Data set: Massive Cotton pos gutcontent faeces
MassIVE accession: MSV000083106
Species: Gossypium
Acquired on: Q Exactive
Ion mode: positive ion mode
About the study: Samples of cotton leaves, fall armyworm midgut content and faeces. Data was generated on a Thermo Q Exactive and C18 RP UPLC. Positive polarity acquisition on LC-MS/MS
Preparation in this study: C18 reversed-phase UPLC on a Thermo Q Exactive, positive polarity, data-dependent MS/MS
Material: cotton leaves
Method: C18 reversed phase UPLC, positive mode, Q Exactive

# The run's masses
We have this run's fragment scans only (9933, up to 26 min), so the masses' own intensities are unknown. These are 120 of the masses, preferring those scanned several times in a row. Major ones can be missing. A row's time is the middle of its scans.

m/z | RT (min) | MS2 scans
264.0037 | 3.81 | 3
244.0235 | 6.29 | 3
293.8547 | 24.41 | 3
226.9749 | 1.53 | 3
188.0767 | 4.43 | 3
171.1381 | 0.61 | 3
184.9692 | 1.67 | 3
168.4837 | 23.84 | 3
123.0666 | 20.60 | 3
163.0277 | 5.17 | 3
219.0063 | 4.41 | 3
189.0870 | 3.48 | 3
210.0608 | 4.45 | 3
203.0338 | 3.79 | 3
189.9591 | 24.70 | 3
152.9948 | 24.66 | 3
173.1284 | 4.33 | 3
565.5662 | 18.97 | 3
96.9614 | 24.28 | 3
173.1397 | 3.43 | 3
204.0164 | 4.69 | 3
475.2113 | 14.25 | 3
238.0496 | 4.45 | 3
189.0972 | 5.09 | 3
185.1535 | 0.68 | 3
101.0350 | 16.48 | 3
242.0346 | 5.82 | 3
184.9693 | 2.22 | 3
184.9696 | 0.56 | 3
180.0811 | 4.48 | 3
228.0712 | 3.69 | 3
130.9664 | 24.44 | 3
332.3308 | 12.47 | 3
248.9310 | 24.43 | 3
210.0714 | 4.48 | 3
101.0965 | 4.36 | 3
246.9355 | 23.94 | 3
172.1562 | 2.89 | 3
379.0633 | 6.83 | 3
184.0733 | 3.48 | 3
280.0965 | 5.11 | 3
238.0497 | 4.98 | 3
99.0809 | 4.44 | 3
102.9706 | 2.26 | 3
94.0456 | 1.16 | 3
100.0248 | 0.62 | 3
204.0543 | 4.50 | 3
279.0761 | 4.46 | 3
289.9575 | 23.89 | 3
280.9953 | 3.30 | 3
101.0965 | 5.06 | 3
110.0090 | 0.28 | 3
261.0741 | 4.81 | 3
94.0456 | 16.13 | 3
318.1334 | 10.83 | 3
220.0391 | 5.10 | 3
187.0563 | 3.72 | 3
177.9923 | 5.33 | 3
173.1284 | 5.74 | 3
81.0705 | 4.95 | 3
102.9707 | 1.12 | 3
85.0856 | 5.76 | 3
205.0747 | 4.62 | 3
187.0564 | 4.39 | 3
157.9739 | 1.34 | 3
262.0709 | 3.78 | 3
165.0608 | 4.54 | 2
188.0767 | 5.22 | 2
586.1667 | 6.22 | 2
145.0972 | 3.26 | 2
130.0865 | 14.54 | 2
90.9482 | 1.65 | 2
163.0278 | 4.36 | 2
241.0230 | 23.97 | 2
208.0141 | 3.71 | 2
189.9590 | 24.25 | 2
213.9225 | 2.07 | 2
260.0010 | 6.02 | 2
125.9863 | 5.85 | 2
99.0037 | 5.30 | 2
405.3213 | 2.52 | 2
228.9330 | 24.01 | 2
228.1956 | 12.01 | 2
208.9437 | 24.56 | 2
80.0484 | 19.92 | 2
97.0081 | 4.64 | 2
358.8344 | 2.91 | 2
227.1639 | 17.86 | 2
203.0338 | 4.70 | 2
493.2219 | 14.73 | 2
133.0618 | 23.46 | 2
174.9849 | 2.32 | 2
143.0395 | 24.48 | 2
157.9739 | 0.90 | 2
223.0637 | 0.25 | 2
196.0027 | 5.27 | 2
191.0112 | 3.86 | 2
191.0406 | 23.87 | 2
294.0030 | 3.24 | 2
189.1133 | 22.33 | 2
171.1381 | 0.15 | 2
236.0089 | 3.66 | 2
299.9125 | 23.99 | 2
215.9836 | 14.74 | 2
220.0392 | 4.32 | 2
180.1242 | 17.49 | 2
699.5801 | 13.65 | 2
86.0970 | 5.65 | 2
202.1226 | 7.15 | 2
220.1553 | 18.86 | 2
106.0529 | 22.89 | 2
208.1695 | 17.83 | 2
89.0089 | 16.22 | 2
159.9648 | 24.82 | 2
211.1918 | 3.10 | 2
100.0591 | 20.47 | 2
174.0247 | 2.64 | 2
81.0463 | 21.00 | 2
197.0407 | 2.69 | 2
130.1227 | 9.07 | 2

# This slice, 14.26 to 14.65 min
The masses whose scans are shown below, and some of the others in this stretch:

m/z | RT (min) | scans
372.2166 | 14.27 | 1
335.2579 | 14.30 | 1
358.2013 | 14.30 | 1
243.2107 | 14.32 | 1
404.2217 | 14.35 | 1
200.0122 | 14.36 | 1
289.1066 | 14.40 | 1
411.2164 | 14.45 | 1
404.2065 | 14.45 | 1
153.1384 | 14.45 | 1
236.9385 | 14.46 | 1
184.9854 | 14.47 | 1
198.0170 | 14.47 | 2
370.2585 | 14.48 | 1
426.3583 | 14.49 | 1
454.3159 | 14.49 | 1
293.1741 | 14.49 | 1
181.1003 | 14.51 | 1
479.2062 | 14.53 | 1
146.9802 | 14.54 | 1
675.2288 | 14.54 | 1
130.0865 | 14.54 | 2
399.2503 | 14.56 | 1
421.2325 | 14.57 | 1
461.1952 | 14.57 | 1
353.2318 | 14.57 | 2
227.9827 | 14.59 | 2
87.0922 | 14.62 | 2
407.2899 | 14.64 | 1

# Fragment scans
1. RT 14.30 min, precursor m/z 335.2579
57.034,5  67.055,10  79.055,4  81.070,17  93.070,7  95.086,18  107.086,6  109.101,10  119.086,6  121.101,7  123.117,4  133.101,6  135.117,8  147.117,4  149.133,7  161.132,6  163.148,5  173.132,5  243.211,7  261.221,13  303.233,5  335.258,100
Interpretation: Composition C21H35O3+; not identified further.
Assigned peaks: 57.034 C3H5O+; 67.055 C5H7+; 79.055 C6H7+; 81.070 C6H9+; 93.070 C7H9+; 95.086 C7H11+; 107.086 C8H11+; 109.101 C8H13+; 119.086 C9H11+; 121.101 C9H13+; 123.117 C9H15+; 133.101 C10H13+; 135.117 C10H15+; 147.117 C11H15+; 149.133 C11H17+; 161.132 C12H17+; 163.148 C12H19+; 173.132 C13H17+; 243.211 C18H27+ (loss of C3H8O3); 261.221 C18H29O+ (loss of C3H6O2); 303.233 C20H31O2+ (loss of CH4O); 335.258 C21H35O3+ precursor

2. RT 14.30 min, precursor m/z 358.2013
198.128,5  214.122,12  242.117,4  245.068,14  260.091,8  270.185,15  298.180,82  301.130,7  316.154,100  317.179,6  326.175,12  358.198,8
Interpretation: Best ion formula, uncertain: C21H28NO4+.
Assigned peaks: 198.128 C14H16N+; 245.068 C13H11NO4+•; 270.185 C18H24NO+ (loss of C3H4O3); 316.154 C18H22NO4+ (loss of C3H6)

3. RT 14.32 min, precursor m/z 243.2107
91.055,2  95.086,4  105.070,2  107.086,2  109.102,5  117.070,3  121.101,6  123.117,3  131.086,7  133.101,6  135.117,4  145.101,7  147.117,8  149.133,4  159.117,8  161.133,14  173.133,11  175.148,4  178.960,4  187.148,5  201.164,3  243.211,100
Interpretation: Composition C18H27+; not identified further.
Possible structures for C18H28O [M+H-H2O]+ (probability): CCC=CCC=CCC=CC=CC(O)CC=CCC (in silico): 0.04; CCC=CCC=CC=CC(O)CC=CCC=CCC (in silico): 0.03; CCC=CCC=CCC=CCC=CC=CC(O)CC (in silico): 0.03; other: 0.90
Assigned peaks: 91.055 C7H7+; 95.086 C7H11+; 105.070 C8H9+; 107.086 C8H11+; 109.102 C8H13+; 117.070 C9H9+; 121.101 C9H13+; 123.117 C9H15+; 131.086 C10H11+; 133.101 C10H13+; 135.117 C10H15+; 145.101 C11H13+ (loss of C7H14); 147.117 C11H15+ (loss of C7H12); 149.133 C11H17+ (loss of C7H10); 159.117 C12H15+ (loss of C6H12); 161.133 C12H17+ (loss of C6H10); 173.133 C13H17+ (loss of C5H10); 175.148 C13H19+ (loss of C5H8); 187.148 C14H19+ (loss of C4H8); 243.211 C18H27+ precursor

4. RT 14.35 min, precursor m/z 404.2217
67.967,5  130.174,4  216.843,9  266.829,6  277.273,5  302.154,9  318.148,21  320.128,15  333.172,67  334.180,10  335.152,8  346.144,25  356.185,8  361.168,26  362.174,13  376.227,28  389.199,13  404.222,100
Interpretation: Best ion formula, uncertain: C26H30NO3+.

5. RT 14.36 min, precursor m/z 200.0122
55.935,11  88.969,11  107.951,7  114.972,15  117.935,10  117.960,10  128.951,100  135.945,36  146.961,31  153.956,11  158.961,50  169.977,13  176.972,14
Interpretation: Likely inorganic or metal-containing ion.

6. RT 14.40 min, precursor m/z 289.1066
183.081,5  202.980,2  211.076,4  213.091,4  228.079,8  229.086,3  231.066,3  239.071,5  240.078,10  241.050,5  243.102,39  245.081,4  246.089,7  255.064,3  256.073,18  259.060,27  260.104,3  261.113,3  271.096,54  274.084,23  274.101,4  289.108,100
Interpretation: Likely formula C16H16O5 ([M+H]+, ion C16H17O5+).

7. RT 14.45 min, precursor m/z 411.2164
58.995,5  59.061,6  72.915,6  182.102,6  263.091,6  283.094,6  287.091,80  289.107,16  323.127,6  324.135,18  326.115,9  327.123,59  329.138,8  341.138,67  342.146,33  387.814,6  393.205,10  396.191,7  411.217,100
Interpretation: Composition C25H31O5+; not identified further.

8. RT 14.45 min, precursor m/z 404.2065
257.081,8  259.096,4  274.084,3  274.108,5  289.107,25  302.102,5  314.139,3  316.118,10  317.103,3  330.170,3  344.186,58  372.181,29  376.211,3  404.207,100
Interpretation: Best ion formula, uncertain: C22H30NO6+.

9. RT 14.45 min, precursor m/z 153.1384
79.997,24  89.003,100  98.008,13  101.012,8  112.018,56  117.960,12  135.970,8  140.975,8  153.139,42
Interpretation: Composition C9H17N2+; not identified further. Another ion of the same compound would help confirm this. Much of the strong signal is not assigned to this ion.

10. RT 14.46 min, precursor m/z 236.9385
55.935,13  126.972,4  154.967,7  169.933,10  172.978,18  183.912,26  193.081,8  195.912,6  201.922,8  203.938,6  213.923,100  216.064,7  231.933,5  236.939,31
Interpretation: Likely inorganic or metal-containing ion.

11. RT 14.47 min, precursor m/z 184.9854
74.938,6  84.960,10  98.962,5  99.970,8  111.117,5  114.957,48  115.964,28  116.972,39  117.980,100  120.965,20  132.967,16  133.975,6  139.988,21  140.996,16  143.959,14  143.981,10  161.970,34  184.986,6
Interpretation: Likely inorganic or metal-containing ion.

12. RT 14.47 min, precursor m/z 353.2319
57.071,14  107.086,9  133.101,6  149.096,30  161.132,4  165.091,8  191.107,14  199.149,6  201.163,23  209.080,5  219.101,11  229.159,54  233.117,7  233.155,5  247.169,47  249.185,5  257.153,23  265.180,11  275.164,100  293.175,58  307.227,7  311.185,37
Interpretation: Likely formula C20H32O5 ([M+H]+, ion C20H33O5+).

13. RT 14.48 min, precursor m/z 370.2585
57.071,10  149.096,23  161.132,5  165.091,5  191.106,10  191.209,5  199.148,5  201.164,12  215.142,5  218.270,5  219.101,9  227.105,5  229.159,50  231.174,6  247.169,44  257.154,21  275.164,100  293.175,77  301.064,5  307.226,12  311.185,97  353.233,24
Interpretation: Likely formula C20H32O5 ([M+NH4]+, ion C20H36NO5+).
Assigned peaks: 57.071 C4H9+; 149.096 C10H13O+; 161.132 C12H17+; 165.091 C10H13O2+; 201.164 C15H21+; 257.154 C17H21O2+; 275.164 C17H23O3+; 293.175 C17H25O4+; 353.233 C20H33O5+ (loss of NH3)

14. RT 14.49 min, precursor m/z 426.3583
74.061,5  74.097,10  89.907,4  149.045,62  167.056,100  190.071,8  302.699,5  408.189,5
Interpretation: Likely siloxane background ion.

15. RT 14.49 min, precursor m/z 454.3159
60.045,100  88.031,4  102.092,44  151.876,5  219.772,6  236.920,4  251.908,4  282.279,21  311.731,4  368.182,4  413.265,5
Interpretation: Tentative formulas, best first: C25H44NO6+, score 0.62. Under C25H44NO6+: peaks explained: 282.279 C18H36NO+, 102.092 C5H12NO+, 60.045 C2H6NO+.

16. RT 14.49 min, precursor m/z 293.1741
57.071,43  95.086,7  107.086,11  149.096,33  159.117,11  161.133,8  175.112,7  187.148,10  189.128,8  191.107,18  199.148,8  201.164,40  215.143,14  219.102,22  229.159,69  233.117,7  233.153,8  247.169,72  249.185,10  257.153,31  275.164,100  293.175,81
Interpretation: Likely formula C17H24O4 ([M+H]+, ion C17H25O4+).
Assigned peaks: 57.071 C4H9+; 95.086 C7H11+; 107.086 C8H11+; 149.096 C10H13O+; 159.117 C12H15+; 161.133 C12H17+; 175.112 C12H15O+; 187.148 C14H19+; 189.128 C13H17O+; 191.107 C12H15O2+; 199.148 C15H19+ (loss of C2H6O4); 201.164 C15H21+ (loss of C2H4O4); 219.102 C13H15O3+ (loss of C4H10O); 229.159 C16H21O+ (loss of CH2O2 + H2O); 247.169 C16H23O2+ (loss of CH2O2); 275.164 C17H23O3+ (loss of H2O); 293.175 C17H25O4+ precursor

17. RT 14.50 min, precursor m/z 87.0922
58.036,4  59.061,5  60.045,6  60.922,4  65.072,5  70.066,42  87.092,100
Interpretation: Precursor loses NH3 to 70.066, C2H4 to 59.061. Fragments with one fitting formula: 70.066 C4H8N+, 59.061 C2H7N2+. Possible markers: 70.066 (proline immonium).

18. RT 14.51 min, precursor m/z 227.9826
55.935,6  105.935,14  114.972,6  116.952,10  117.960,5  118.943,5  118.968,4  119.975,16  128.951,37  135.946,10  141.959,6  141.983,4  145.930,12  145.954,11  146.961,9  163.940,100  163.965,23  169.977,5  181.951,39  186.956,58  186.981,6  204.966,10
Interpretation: Likely inorganic or metal-containing ion.

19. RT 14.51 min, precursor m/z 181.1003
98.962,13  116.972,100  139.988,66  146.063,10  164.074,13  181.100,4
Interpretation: Best ion formula, uncertain: C6H17N2O2S+. The call may need more than this one scan. Much of the strong signal is not assigned to this ion.

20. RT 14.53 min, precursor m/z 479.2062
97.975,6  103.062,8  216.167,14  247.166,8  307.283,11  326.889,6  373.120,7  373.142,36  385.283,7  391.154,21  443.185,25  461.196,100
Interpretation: Best ion formula, uncertain: C28H31O7+.

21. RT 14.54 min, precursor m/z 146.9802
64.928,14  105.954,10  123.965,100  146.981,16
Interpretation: Likely magnesium adduct ion: MgC2H4N2O2Cl+.

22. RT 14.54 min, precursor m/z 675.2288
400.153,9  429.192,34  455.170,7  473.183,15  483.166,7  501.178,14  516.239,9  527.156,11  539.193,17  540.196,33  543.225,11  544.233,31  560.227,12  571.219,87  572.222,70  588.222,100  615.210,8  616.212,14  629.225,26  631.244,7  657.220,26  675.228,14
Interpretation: Precursor loses H2O to 657.220, CH2O2 to 629.225.

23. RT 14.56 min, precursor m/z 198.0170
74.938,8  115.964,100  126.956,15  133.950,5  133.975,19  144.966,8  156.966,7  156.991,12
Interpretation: Likely inorganic or metal-containing ion.

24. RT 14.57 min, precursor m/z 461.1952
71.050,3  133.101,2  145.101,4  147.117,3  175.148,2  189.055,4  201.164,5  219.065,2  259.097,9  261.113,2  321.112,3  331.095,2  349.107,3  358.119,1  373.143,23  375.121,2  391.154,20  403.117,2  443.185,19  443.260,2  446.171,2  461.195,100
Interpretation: Fragments with one fitting formula: 147.117 C11H15+, 145.101 C11H13+, 133.101 C10H13+, 71.050 C4H7O+.

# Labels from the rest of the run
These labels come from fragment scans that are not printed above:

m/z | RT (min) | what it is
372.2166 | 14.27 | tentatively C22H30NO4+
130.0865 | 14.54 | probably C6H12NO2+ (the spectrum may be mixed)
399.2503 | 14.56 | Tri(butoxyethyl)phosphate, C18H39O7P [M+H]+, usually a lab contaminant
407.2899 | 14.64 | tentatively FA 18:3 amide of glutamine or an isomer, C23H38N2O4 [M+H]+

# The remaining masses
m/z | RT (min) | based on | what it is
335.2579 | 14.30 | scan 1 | C21H35O3+
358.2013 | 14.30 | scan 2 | tentatively C21H28NO4+
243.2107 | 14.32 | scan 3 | C18H27+
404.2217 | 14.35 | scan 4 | tentatively C26H30NO3+
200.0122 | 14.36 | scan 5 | probably an inorganic or metal-containing ion
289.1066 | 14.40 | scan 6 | probably C16H16O5 [M+H]+
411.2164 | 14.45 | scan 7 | probably C25H31O5+
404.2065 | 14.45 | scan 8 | tentatively C22H30NO6+
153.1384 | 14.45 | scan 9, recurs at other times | probably C9H17N2+ (the spectrum may be mixed) (perhaps background, or a peak's tail)
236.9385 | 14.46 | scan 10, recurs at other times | probably an inorganic or metal-containing ion (perhaps background, or a peak's tail)
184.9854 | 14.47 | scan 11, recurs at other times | probably an inorganic or metal-containing ion (perhaps background, or a peak's tail)
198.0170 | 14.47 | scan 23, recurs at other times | probably an inorganic or metal-containing ion (perhaps background, or a peak's tail)
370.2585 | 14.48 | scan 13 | probably C20H32O5 [M+NH4]+
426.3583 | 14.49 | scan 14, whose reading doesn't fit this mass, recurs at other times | unknown (perhaps background, or a peak's tail)
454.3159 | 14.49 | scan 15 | unknown
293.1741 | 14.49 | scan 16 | probably C17H24O4 [M+H]+
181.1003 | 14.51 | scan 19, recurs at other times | tentatively C6H17N2O2S+ (the spectrum may be mixed) (perhaps background, or a peak's tail)
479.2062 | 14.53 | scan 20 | tentatively C28H31O7+
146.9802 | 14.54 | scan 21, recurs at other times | probably a magnesium adduct ion (perhaps background, or a peak's tail)
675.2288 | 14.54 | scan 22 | unknown
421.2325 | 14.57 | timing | probably [M+Na]+ of the molecule that gives 399.2503 (Tri(butoxyethyl)phosphate), usually a lab contaminant
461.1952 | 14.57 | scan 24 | unknown
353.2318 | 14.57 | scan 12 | probably C20H32O5 [M+H]+
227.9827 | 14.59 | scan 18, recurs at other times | probably an inorganic or metal-containing ion (perhaps background, or a peak's tail)
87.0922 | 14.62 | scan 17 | unknown

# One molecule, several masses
- At 14.56 min, 2 masses probably come from one molecule, Tri(butoxyethyl)phosphate (C18H39O7P), usually a lab contaminant: 399.2503 [M+H]+ and 421.2325 [M+Na]+.